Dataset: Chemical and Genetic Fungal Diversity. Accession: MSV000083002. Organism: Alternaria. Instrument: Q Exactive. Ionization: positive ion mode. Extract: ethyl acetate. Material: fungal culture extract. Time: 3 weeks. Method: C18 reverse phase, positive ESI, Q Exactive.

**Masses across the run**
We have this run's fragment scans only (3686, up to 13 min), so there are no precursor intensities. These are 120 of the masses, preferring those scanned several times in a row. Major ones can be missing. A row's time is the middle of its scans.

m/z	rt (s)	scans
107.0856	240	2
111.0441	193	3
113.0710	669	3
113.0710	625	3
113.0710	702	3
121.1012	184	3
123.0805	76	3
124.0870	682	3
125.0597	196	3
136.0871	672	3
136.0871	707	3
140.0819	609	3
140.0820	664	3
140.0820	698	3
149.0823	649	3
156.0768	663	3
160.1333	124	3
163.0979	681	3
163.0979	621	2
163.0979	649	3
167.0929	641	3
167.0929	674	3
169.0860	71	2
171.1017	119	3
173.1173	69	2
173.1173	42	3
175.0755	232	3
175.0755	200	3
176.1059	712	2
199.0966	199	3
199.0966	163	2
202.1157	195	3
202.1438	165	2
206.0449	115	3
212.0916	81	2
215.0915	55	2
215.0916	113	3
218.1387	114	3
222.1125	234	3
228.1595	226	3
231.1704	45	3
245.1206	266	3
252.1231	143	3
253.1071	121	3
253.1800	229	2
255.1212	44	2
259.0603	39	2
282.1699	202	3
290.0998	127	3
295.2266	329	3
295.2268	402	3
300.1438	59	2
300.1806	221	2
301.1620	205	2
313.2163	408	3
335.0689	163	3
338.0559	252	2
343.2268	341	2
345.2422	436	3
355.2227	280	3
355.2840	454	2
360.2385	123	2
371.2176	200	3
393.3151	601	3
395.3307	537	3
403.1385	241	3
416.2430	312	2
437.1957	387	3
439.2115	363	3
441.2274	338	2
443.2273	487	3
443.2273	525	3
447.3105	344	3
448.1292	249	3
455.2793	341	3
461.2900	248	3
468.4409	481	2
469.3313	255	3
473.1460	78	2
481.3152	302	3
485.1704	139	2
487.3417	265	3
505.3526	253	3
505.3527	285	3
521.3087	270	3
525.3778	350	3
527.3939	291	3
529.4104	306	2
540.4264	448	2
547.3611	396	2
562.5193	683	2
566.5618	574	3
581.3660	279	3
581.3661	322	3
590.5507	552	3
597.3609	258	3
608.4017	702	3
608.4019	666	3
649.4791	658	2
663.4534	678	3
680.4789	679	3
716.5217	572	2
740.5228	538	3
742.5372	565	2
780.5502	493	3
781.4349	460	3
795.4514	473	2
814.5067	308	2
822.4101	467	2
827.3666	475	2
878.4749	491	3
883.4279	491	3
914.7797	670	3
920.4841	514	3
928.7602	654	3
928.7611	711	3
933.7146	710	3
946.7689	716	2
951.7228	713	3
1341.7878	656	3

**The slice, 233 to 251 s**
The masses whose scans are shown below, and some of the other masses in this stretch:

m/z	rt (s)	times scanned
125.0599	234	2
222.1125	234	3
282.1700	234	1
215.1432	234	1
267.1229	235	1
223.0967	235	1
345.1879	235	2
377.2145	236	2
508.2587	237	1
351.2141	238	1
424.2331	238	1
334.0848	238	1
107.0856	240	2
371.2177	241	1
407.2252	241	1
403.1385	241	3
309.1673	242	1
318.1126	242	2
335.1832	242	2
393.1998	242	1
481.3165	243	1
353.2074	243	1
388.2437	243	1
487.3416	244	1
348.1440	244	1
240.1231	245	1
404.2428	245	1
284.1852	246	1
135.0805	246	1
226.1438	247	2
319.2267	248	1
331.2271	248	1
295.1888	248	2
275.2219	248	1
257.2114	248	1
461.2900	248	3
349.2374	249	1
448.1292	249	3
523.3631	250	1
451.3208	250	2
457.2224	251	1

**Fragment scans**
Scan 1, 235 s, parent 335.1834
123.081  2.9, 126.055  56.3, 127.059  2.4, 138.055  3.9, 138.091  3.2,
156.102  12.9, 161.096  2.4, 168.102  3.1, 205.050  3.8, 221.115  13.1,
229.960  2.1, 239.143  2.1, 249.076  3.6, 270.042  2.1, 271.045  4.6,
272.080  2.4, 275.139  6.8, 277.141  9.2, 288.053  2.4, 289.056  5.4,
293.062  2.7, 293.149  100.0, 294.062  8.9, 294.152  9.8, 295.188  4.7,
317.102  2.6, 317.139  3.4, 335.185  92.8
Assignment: Small ions: 156.102 C8H14NO2+, 126.055 C6H8NO2+.

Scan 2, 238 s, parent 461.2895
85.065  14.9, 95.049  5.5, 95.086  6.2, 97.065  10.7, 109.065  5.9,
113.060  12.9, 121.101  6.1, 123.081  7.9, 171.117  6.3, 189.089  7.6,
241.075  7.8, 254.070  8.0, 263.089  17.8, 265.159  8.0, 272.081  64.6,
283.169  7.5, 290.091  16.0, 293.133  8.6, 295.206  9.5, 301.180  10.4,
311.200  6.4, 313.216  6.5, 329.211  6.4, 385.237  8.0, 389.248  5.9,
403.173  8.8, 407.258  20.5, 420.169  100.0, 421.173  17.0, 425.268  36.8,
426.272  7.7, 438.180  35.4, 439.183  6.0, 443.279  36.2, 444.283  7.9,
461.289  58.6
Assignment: The ion is C27H41O6+.

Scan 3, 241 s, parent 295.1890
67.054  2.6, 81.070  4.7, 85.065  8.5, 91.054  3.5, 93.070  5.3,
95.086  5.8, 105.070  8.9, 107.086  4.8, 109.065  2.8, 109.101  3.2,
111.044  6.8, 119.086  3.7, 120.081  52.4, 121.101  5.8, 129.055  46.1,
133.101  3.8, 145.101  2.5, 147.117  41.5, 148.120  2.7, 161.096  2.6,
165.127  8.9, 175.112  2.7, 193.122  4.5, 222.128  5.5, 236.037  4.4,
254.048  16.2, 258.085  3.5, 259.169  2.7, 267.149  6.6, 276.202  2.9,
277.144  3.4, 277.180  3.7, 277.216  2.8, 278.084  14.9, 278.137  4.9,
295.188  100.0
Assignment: Small ions: 165.127 C11H17O+, 147.117 C11H15+, 133.101 C10H13+, 129.055 C6H9O3+, 120.081 C8H10N+, 119.086 C9H11+, 111.044 C6H7O2+, 109.101 C8H13+, 109.065 C7H9O+, 107.086 C8H11+, 105.070 C8H9+, 95.086 C7H11+, 93.070 C7H9+, 91.054 C7H7+, 85.065 C5H9O+, 81.070 C6H9+, 67.054 C5H7+. Possible markers: 120.081 (phenylalanine immonium).

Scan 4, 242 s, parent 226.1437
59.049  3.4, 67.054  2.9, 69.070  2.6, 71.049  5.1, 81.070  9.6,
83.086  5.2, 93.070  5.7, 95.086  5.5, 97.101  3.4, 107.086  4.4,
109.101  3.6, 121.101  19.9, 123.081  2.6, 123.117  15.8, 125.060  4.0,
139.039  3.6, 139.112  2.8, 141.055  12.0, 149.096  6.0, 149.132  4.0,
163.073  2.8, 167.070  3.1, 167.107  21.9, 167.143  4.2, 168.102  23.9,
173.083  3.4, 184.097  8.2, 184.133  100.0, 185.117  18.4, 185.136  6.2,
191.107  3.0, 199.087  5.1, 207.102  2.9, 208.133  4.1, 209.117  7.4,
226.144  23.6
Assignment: The ion is C12H20NO3+. Estimated probability 0.99.
Peaks:
- m/z 71.049 C4H7O+
- m/z 81.070 C6H9+
- m/z 83.086 C6H11+
- m/z 93.070 C7H9+
- m/z 95.086 C7H11+
- m/z 107.086 C8H11+
- m/z 123.117 C9H15+
- m/z 125.060 C7H9O2+
- m/z 141.055 C7H9O3+ (C5H11N lost)
- m/z 149.096 C10H13O+ (C2H7NO2 lost)
- m/z 167.107 C10H15O2+ (C2H5NO lost)
- m/z 167.143 C11H19O+ (CHNO2 lost)
- m/z 168.102 C9H14NO2+ (C3H6O lost)
- m/z 184.097 C9H14NO3+ (C3H6 lost)
- m/z 184.133 C10H18NO2+ (C2H2O lost)
- m/z 185.117 C10H17O3+ (C2H3N lost)
- m/z 208.133 C12H18NO2+ (H2O lost)
- m/z 209.117 C12H17O3+ (NH3 lost)
- m/z 226.144 C12H20NO3+ precursor

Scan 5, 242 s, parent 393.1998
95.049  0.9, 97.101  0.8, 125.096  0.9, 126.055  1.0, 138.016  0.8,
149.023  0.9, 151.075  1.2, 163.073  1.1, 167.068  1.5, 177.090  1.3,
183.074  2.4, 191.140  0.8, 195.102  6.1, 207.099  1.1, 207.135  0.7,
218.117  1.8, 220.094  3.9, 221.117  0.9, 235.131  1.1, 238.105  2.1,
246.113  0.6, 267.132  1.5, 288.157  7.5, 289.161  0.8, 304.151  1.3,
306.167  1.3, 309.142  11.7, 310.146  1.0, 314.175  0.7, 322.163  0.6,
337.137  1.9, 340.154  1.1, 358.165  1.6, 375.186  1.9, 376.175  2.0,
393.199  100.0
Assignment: C18H30N2NaO6+; most likely C18H30N2O6 as [M+Na]+. No structure assigned. This scan alone may not settle the call. Estimated probability 0.74.
Chance of each structure for C18H30N2O6 [M+Na]+:
- 0.06 CC(C)OCCOCc1ccc(OCC(O)CN(N=O)C(C)C)cc1O (in silico)
- 0.03 CC(C)OCCOCc1ccc(OCC(O)CN(N=O)C(C)C)c(O)c1 (in silico)
- 0.03 CC(CO)OCCOCc1ccc(OCC(O)CN(N=O)C(C)C)cc1 (in silico)
- 0.88 none of these
Peaks:
- m/z 95.049 C6H7O+
- m/z 97.101 C7H13+
- m/z 125.096 C8H13O+
- m/z 126.055 C6H8NO2+
- m/z 138.016 C4H5NNaO3+
- m/z 149.023 C8H5O3+
- m/z 151.075 C9H11O2+
- m/z 163.073 C8H12NaO2+
- m/z 167.068 C7H12NaO3+
- m/z 183.074 C6H12N2NaO3+
- m/z 191.140 C11H20NaO+
- m/z 195.102 C11H15O3+
- m/z 207.099 C10H16NaO3+
- m/z 218.117 C13H16NO2+
- m/z 220.094 C10H15NNaO3+
- m/z 221.117 C13H17O3+
- m/z 235.131 C12H20NaO3+
- m/z 238.105 C10H17NNaO4+
- m/z 267.132 C11H20N2NaO4+
- m/z 288.157 C15H23NNaO3+
- m/z 304.151 C15H23NNaO4+ (C3H7NO2 lost)
- m/z 306.167 C15H25NNaO4+ (C3H5NO2 lost)
- m/z 309.142 C13H22N2NaO5+ (C5H8O lost)
- m/z 322.163 C15H25NNaO5+ (C3H5NO lost)
- m/z 337.137 C14H22N2NaO6+ (C4H8 lost)
- m/z 393.199 C18H30N2NaO6+ precursor

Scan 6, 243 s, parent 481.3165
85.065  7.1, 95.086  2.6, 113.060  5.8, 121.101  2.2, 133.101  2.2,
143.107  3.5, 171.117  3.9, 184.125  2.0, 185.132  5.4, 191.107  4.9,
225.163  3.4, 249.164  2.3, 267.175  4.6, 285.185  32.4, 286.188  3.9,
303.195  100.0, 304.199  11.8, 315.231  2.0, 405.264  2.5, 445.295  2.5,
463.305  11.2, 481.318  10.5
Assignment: C27H45O7+; most likely C27H44O7 as [M+H]+. No structure assigned. Estimated probability 0.91. Likely class: Steroids and steroid derivatives.
Peaks:
- m/z 85.065 C5H9O+
- m/z 113.060 C6H9O2+
- m/z 185.132 C14H17+
- m/z 191.107 C12H15O2+
- m/z 303.195 C19H27O3+
- m/z 463.305 C27H43O6+ (H2O lost)
- m/z 481.318 C27H45O7+ precursor

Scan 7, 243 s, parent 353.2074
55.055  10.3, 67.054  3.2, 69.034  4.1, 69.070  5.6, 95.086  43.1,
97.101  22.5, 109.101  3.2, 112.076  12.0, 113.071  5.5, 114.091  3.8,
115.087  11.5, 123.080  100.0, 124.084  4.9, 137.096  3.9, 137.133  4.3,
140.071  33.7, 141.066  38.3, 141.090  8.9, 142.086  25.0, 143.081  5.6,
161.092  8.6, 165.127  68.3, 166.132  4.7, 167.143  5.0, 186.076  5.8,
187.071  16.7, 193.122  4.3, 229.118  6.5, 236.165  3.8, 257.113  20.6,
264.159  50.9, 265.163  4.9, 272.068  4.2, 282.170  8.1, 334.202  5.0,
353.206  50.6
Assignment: The ion is C18H29N2O5+. Estimated probability 0.93.
Peaks:
- m/z 55.055 C4H7+
- m/z 69.034 C4H5O+
- m/z 69.070 C5H9+
- m/z 95.086 C7H11+
- m/z 97.101 C7H13+
- m/z 112.076 C6H10NO+
- m/z 113.071 C5H9N2O+
- m/z 115.087 C5H11N2O+
- m/z 123.080 C8H11O+
- m/z 137.133 C10H17+
- m/z 140.071 C7H10NO2+
- m/z 141.066 C6H9N2O2+
- m/z 141.090 C8H13O2+
- m/z 142.086 C7H12NO2+
- m/z 143.081 C6H11N2O2+
- m/z 161.092 C6H13N2O3+
- m/z 165.127 C11H17O+
- m/z 167.143 C11H19O+
- m/z 186.076 C8H12NO4+
- m/z 187.071 C7H11N2O4+
- m/z 193.122 C12H17O2+
- m/z 229.118 C10H17N2O4+
- m/z 257.113 C11H17N2O5+ (C7H12 lost)
- m/z 264.159 C15H22NO3+ (C3H7NO2 lost)
- m/z 282.170 C15H24NO4+ (C3H5NO lost)
- m/z 353.206 C18H29N2O5+ precursor

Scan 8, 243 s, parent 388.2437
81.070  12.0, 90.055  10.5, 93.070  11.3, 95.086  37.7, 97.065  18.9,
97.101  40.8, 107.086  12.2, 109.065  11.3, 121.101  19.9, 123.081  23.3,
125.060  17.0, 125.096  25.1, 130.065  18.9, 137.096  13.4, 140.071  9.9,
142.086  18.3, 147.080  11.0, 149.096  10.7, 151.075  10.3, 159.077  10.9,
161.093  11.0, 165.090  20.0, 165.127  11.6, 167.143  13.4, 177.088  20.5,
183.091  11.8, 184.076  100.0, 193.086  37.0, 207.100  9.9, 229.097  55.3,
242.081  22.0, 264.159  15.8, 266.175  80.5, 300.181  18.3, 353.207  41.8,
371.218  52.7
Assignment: Elutes with scan 5, and together they fit one molecule, C18H30N2O6, as [M+Na]+ there and [M+NH4]+ here. So this ion is probably C18H34N3O6+.
Peaks:
- m/z 81.070 C6H9+
- m/z 90.055 C3H8NO2+
- m/z 93.070 C7H9+
- m/z 95.086 C7H11+
- m/z 97.065 C6H9O+
- m/z 97.101 C7H13+
- m/z 107.086 C8H11+
- m/z 109.065 C7H9O+
- m/z 123.081 C8H11O+
- m/z 125.060 C7H9O2+
- m/z 125.096 C8H13O+
- m/z 130.065 C9H8N+
- m/z 137.096 C9H13O+
- m/z 140.071 C7H10NO2+
- m/z 142.086 C7H12NO2+
- m/z 147.080 C10H11O+
- m/z 149.096 C10H13O+
- m/z 151.075 C9H11O2+
- m/z 159.077 C6H11N2O3+
- m/z 161.093 C6H13N2O3+
- m/z 165.090 C10H13O2+
- m/z 165.127 C11H17O+
- m/z 167.143 C11H19O+
- m/z 184.076 C12H10NO+
- m/z 193.086 C11H13O3+
- m/z 264.159 C15H22NO3+
- m/z 266.175 C15H24NO3+
- m/z 300.181 C15H26NO5+ (C3H8N2O lost)
- m/z 353.207 C18H29N2O5+ (H2O + NH3 lost)
- m/z 371.218 C18H31N2O6+ (NH3 lost)

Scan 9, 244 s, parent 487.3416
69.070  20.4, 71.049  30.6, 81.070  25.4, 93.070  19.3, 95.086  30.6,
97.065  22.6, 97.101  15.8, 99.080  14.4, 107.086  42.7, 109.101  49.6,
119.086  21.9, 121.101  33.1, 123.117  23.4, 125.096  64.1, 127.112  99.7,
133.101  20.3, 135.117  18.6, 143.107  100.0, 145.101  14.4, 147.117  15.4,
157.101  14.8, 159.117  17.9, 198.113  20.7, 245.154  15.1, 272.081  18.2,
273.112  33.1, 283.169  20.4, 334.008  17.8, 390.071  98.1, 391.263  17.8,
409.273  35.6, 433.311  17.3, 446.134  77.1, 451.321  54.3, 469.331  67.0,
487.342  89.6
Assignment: The ion is C30H47O5+. Estimated probability 1.00.
Peaks:
- m/z 69.070 C5H9+
- m/z 71.049 C4H7O+
- m/z 81.070 C6H9+
- m/z 93.070 C7H9+
- m/z 95.086 C7H11+
- m/z 97.065 C6H9O+
- m/z 97.101 C7H13+
- m/z 99.080 C6H11O+
- m/z 107.086 C8H11+
- m/z 109.101 C8H13+
- m/z 119.086 C9H11+
- m/z 123.117 C9H15+
- m/z 125.096 C8H13O+
- m/z 127.112 C8H15O+
- m/z 133.101 C10H13+
- m/z 135.117 C10H15+
- m/z 143.107 C8H15O2+
- m/z 145.101 C11H13+
- m/z 147.117 C11H15+
- m/z 157.101 C12H13+
- m/z 159.117 C12H15+
- m/z 245.154 C16H21O2+
- m/z 273.112 C16H17O4+
- m/z 283.169 C19H23O2+
- m/z 391.263 C27H35O2+
- m/z 409.273 C27H37O3+
- m/z 433.311 C30H41O2+ (3 H2O lost)
- m/z 451.321 C30H43O3+ (2 H2O lost)
- m/z 469.331 C30H45O4+ (H2O lost)
- m/z 487.342 C30H47O5+ precursor

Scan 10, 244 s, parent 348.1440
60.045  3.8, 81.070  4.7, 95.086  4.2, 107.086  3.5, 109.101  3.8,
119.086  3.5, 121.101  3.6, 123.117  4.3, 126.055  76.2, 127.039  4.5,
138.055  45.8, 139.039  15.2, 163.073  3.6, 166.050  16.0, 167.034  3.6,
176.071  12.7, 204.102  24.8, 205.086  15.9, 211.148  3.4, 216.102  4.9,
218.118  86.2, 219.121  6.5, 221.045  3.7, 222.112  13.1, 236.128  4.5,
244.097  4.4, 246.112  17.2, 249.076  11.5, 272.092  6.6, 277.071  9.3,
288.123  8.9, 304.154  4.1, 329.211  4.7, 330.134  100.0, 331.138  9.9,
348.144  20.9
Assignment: C18H22NO6+; most likely C18H21NO6 as [M+H]+. No structure assigned. Estimated probability 0.99.
Peaks:
- m/z 81.070 C6H9+
- m/z 95.086 C7H11+
- m/z 123.117 C9H15+
- m/z 126.055 C6H8NO2+
- m/z 127.039 C6H7O3+
- m/z 138.055 C7H8NO2+
- m/z 139.039 C7H7O3+
- m/z 166.050 C8H8NO3+
- m/z 176.071 C10H10NO2+
- m/z 204.102 C12H14NO2+
- m/z 205.086 C12H13O3+
- m/z 216.102 C13H14NO2+
- m/z 218.118 C13H16NO2+
- m/z 222.112 C12H16NO3+
- m/z 236.128 C13H18NO3+
- m/z 244.097 C14H14NO3+
- m/z 246.112 C14H16NO3+
- m/z 249.076 C13H13O5+ (C5H9NO lost)
- m/z 272.092 C15H14NO4+ (C3H8O2 lost)
- m/z 277.071 C14H13O6+ (C4H9N lost)
- m/z 288.123 C16H18NO4+ (C2H4O2 lost)
- m/z 304.154 C17H22NO4+ (CO2 lost)
- m/z 330.134 C18H20NO5+ (H2O lost)
- m/z 348.144 C18H22NO6+ precursor

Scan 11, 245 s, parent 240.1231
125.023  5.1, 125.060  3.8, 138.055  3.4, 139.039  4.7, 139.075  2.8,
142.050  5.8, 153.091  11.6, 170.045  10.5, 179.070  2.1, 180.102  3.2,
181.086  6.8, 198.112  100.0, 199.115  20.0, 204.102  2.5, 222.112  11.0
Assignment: C12H18NO4+; most likely C12H17NO4 as [M+H]+. No structure assigned. Estimated probability 0.95.
Peaks:
- m/z 125.023 C6H5O3+
- m/z 139.039 C7H7O3+
- m/z 142.050 C6H8NO3+ (C6H10O lost)
- m/z 153.091 C9H13O2+ (C3H5NO2 lost)
- m/z 170.045 C7H8NO4+ (C5H10 lost)
- m/z 181.086 C10H13O3+ (C2H5NO lost)
- m/z 198.112 C10H16NO3+ (C2H2O lost)
- m/z 222.112 C12H16NO3+ (H2O lost)

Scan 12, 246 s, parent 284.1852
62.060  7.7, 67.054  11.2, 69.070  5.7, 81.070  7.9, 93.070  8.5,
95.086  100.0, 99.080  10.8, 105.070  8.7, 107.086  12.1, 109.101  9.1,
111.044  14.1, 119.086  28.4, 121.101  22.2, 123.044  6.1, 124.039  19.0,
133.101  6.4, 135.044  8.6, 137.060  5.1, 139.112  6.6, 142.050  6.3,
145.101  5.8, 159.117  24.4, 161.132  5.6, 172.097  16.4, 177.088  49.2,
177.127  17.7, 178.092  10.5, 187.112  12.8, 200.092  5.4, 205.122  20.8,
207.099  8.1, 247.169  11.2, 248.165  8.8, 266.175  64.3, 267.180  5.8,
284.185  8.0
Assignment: The ion is C15H26NO4+. Estimated probability 1.00.
Peaks:
- m/z 62.060 C2H8NO+
- m/z 67.054 C5H7+
- m/z 69.070 C5H9+
- m/z 81.070 C6H9+
- m/z 93.070 C7H9+
- m/z 95.086 C7H11+
- m/z 99.080 C6H11O+
- m/z 105.070 C8H9+
- m/z 107.086 C8H11+
- m/z 109.101 C8H13+
- m/z 111.044 C6H7O2+
- m/z 119.086 C9H11+
- m/z 123.044 C7H7O2+
- m/z 124.039 C6H6NO2+
- m/z 133.101 C10H13+
- m/z 135.044 C8H7O2+
- m/z 137.060 C8H9O2+
- m/z 139.112 C9H15O+
- m/z 142.050 C6H8NO3+
- m/z 145.101 C11H13+
- m/z 159.117 C12H15+
- m/z 161.132 C12H17+
- m/z 172.097 C8H14NO3+
- m/z 177.127 C12H17O+
- m/z 187.112 C13H15O+
- m/z 200.092 C9H14NO4+ (C6H12 lost)
- m/z 205.122 C13H17O2+
- m/z 248.165 C15H22NO2+ (2 H2O lost)
- m/z 266.175 C15H24NO3+ (H2O lost)
- m/z 284.185 C15H26NO4+ precursor

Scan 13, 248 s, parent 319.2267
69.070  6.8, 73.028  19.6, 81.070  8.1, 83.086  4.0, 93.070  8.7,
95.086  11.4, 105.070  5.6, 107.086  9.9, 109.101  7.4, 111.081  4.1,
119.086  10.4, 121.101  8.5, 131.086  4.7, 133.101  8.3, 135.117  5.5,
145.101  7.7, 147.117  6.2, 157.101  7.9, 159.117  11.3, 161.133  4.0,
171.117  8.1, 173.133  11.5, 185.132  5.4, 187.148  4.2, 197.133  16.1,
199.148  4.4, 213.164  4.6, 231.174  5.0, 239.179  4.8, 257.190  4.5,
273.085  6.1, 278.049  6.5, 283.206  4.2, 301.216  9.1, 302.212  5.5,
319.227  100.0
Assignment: The ion is C20H31O3+. Estimated probability 1.00.
Peaks:
- m/z 69.070 C5H9+
- m/z 73.028 C3H5O2+
- m/z 81.070 C6H9+
- m/z 83.086 C6H11+
- m/z 93.070 C7H9+
- m/z 95.086 C7H11+
- m/z 105.070 C8H9+
- m/z 107.086 C8H11+
- m/z 109.101 C8H13+
- m/z 111.081 C7H11O+
- m/z 119.086 C9H11+
- m/z 131.086 C10H11+
- m/z 133.101 C10H13+
- m/z 135.117 C10H15+
- m/z 145.101 C11H13+
- m/z 147.117 C11H15+
- m/z 157.101 C12H13+
- m/z 159.117 C12H15+
- m/z 161.133 C12H17+
- m/z 171.117 C13H15+
- m/z 173.133 C13H17+
- m/z 185.132 C14H17+
- m/z 187.148 C14H19+
- m/z 199.148 C15H19+
- m/z 213.164 C16H21+
- m/z 231.174 C16H23O+ (C4H8O2 lost)
- m/z 239.179 C18H23+
- m/z 257.190 C18H25O+ (C2H6O2 lost)
- m/z 283.206 C20H27O+ (2 H2O lost)
- m/z 301.216 C20H29O2+ (H2O lost)
- m/z 319.227 C20H31O3+ precursor

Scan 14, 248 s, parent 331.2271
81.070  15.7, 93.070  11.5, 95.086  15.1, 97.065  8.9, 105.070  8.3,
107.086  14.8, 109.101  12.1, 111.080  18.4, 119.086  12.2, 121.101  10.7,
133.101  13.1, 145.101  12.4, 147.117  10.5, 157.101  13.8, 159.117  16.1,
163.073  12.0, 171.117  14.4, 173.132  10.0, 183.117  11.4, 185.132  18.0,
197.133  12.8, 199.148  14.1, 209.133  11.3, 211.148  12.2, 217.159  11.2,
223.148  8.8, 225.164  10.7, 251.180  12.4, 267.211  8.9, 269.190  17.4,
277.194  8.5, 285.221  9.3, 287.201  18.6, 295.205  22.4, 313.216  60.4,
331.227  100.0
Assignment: The ion is C21H31O3+. Estimated probability 0.99.
Peaks:
- m/z 81.070 C6H9+
- m/z 93.070 C7H9+
- m/z 95.086 C7H11+
- m/z 97.065 C6H9O+
- m/z 105.070 C8H9+
- m/z 107.086 C8H11+
- m/z 109.101 C8H13+
- m/z 111.080 C7H11O+
- m/z 119.086 C9H11+
- m/z 133.101 C10H13+
- m/z 145.101 C11H13+
- m/z 147.117 C11H15+
- m/z 157.101 C12H13+
- m/z 159.117 C12H15+
- m/z 171.117 C13H15+
- m/z 173.132 C13H17+
- m/z 183.117 C14H15+
- m/z 185.132 C14H17+
- m/z 197.133 C15H17+
- m/z 199.148 C15H19+
- m/z 211.148 C16H19+
- m/z 217.159 C15H21O+
- m/z 225.164 C17H21+
- m/z 251.180 C19H23+
- m/z 267.211 C20H27+ (CH2O2 + H2O lost)
- m/z 269.190 C19H25O+ (C2H6O2 lost)
- m/z 277.194 C21H25+ (3 H2O lost)
- m/z 285.221 C20H29O+ (CH2O2 lost)
- m/z 287.201 C19H27O2+ (C2H4O lost)
- m/z 295.205 C21H27O+ (2 H2O lost)
- m/z 313.216 C21H29O2+ (H2O lost)
- m/z 331.227 C21H31O3+ precursor

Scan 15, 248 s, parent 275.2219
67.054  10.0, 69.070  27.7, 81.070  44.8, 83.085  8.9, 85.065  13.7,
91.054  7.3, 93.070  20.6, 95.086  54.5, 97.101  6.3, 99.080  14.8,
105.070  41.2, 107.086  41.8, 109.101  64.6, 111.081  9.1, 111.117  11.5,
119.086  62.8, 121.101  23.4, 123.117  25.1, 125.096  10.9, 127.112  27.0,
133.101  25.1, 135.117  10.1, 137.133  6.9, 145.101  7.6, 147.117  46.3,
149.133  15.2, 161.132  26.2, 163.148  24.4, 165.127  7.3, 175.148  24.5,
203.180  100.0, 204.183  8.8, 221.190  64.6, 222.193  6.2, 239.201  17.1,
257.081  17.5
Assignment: C15H31O4+; most likely C15H30O4 as [M+H]+. No structure assigned. Estimated probability 0.98.
Peaks:
- m/z 67.054 C5H7+
- m/z 69.070 C5H9+
- m/z 81.070 C6H9+
- m/z 83.085 C6H11+
- m/z 85.065 C5H9O+
- m/z 91.054 C7H7+
- m/z 93.070 C7H9+
- m/z 95.086 C7H11+
- m/z 97.101 C7H13+
- m/z 99.080 C6H11O+
- m/z 105.070 C8H9+
- m/z 107.086 C8H11+
- m/z 109.101 C8H13+
- m/z 111.081 C7H11O+
- m/z 111.117 C8H15+
- m/z 119.086 C9H11+
- m/z 123.117 C9H15+
- m/z 125.096 C8H13O+
- m/z 127.112 C8H15O+
- m/z 133.101 C10H13+
- m/z 135.117 C10H15+
- m/z 137.133 C10H17+
- m/z 145.101 C11H13+
- m/z 147.117 C11H15+
- m/z 149.133 C11H17+
- m/z 161.132 C12H17+
- m/z 163.148 C12H19+
- m/z 175.148 C13H19+
- m/z 203.180 C15H23+
- m/z 221.190 C15H25O+ (3 H2O lost)
- m/z 239.201 C15H27O2+ (2 H2O lost)

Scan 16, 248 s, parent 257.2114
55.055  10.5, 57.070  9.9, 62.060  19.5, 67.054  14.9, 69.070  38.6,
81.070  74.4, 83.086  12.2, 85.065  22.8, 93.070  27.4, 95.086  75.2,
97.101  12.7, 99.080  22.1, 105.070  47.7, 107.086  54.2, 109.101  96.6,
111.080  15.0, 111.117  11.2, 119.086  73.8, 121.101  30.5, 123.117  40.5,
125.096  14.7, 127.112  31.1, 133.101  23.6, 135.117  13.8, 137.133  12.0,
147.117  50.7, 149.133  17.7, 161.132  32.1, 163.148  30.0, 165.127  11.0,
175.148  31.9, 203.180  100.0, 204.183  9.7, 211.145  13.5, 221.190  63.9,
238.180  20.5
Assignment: Comes out with scan 15, and together they fit one molecule, C15H30O4, as [M+H]+ there and [M+H-H2O]+ here. That would make the ion C15H29O3+.
Peaks:
- m/z 55.055 C4H7+
- m/z 57.070 C4H9+
- m/z 67.054 C5H7+
- m/z 69.070 C5H9+
- m/z 81.070 C6H9+
- m/z 83.086 C6H11+
- m/z 85.065 C5H9O+
- m/z 93.070 C7H9+
- m/z 95.086 C7H11+
- m/z 97.101 C7H13+
- m/z 99.080 C6H11O+
- m/z 105.070 C8H9+
- m/z 107.086 C8H11+
- m/z 109.101 C8H13+
- m/z 111.080 C7H11O+
- m/z 111.117 C8H15+
- m/z 119.086 C9H11+
- m/z 123.117 C9H15+
- m/z 125.096 C8H13O+
- m/z 127.112 C8H15O+
- m/z 133.101 C10H13+
- m/z 135.117 C10H15+
- m/z 137.133 C10H17+
- m/z 161.132 C12H17+
- m/z 163.148 C12H19+
- m/z 175.148 C13H19+
- m/z 203.180 C15H23+ (3 H2O lost)
- m/z 221.190 C15H25O+ (2 H2O lost)

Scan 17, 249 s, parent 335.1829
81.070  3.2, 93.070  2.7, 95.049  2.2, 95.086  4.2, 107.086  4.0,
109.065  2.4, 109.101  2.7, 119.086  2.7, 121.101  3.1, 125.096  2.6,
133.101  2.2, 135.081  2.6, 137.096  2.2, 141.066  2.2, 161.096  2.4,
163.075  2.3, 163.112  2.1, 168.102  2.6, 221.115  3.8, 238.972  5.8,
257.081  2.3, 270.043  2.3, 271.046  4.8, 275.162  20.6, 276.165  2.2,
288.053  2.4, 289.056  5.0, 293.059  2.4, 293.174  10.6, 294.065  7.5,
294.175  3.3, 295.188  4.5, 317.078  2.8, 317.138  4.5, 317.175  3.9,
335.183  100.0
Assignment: The ion is C17H28NaO5+. Estimated probability 0.93.
Chance of each structure for C17H28O5 [M+Na]+:
- 0.10 Dihydrobotrydial, CC(=O)OC1CC(C)C2C(O)OCC3(C)CC(C)(C)C1C23O
- 0.90 none of these
Peaks:
- m/z 81.070 C6H9+
- m/z 93.070 C7H9+
- m/z 95.049 C6H7O+
- m/z 95.086 C7H11+
- m/z 107.086 C8H11+
- m/z 109.065 C7H9O+
- m/z 109.101 C8H13+
- m/z 119.086 C9H11+
- m/z 125.096 C8H13O+
- m/z 133.101 C10H13+
- m/z 135.081 C9H11O+
- m/z 137.096 C9H13O+
- m/z 161.096 C11H13O+
- m/z 163.075 C10H11O2+
- m/z 163.112 C11H15O+
- m/z 221.115 C11H18NaO3+
- m/z 275.162 C15H24NaO3+ (C2H4O2 lost)
- m/z 335.183 C17H28NaO5+ precursor

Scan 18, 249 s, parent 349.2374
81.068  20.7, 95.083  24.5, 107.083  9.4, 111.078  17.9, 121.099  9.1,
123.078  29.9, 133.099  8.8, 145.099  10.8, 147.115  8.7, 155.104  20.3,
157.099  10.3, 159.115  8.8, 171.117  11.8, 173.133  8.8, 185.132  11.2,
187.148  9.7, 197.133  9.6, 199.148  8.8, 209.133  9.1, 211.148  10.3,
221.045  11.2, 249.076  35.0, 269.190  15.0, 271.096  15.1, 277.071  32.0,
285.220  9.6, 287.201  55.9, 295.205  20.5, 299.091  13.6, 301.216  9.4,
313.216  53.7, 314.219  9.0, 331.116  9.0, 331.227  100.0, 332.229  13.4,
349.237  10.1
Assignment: The ion is C21H33O4+. Estimated probability 1.00. Likely class: Steroids and steroid derivatives.
Chance of each structure for C21H32O4 [M+H]+:
- 0.47 CC(=O)C1(O)CCC2C3CCC4CC(O)CCC4(C)C3C(=O)CC21C
- 0.10 5beta-dihydrocorticosterone, CC12CC(O)C3C(CCC4CC(=O)CCC43C)C1CCC2C(=O)CO
- 0.43 none of these
Peaks:
- m/z 171.117 C13H15+
- m/z 173.133 C13H17+
- m/z 185.132 C14H17+
- m/z 187.148 C14H19+
- m/z 199.148 C15H19+
- m/z 269.190 C19H25O+
- m/z 287.201 C19H27O2+ (C2H6O2 lost)
- m/z 295.205 C21H27O+ (3 H2O lost)
- m/z 301.216 C20H29O2+ (CH4O2 lost)
- m/z 313.216 C21H29O2+ (2 H2O lost)
- m/z 331.227 C21H31O3+ (H2O lost)
- m/z 349.237 C21H33O4+ precursor

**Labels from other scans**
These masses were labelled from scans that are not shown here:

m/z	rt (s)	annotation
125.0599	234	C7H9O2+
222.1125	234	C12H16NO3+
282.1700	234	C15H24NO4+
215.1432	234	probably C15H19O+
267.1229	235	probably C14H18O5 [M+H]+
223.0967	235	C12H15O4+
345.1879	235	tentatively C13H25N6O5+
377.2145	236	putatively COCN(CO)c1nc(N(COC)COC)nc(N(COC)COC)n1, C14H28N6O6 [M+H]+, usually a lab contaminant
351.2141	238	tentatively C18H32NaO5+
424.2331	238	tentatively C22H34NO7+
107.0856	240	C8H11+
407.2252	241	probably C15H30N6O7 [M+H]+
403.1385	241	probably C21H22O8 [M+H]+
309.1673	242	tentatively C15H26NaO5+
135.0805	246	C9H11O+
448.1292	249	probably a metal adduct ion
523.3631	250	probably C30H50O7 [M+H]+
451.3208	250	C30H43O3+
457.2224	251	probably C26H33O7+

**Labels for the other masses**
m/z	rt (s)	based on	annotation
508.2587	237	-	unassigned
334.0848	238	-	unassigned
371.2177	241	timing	probably [M+H-NH3]+ of the molecule that gives 388.2437 (C18H33N3O6)
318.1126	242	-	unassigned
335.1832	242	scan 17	C17H28NaO5+
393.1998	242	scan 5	probably C18H30N2O6 [M+Na]+
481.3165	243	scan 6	probably C27H44O7 [M+H]+
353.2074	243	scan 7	C18H29N2O5+
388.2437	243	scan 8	probably C18H33N3O6 [M+H]+
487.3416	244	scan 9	C30H47O5+
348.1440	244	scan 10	probably C18H21NO6 [M+H]+
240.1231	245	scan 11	probably C12H17NO4 [M+H]+
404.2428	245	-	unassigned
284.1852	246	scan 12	C15H26NO4+
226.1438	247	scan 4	C12H20NO3+
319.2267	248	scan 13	C20H31O3+
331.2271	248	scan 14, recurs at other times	C21H31O3+ (perhaps background, or a peak's tail)
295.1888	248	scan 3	unassigned
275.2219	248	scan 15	probably C15H30O4 [M+H]+
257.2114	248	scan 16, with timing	probably [M+H-H2O]+ of the molecule that gives 275.2219 (C15H30O4)
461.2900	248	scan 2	probably C27H41O6+
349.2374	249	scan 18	C21H33O4+

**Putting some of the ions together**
- At 243 s, 2 masses probably come from one molecule, C18H33N3O6: 388.2437 [M+H]+ and 371.2177 [M+H-NH3]+.
- At 248 s, 2 masses probably come from one molecule, C15H30O4: 275.2219 [M+H]+ and 257.2114 [M+H-H2O]+.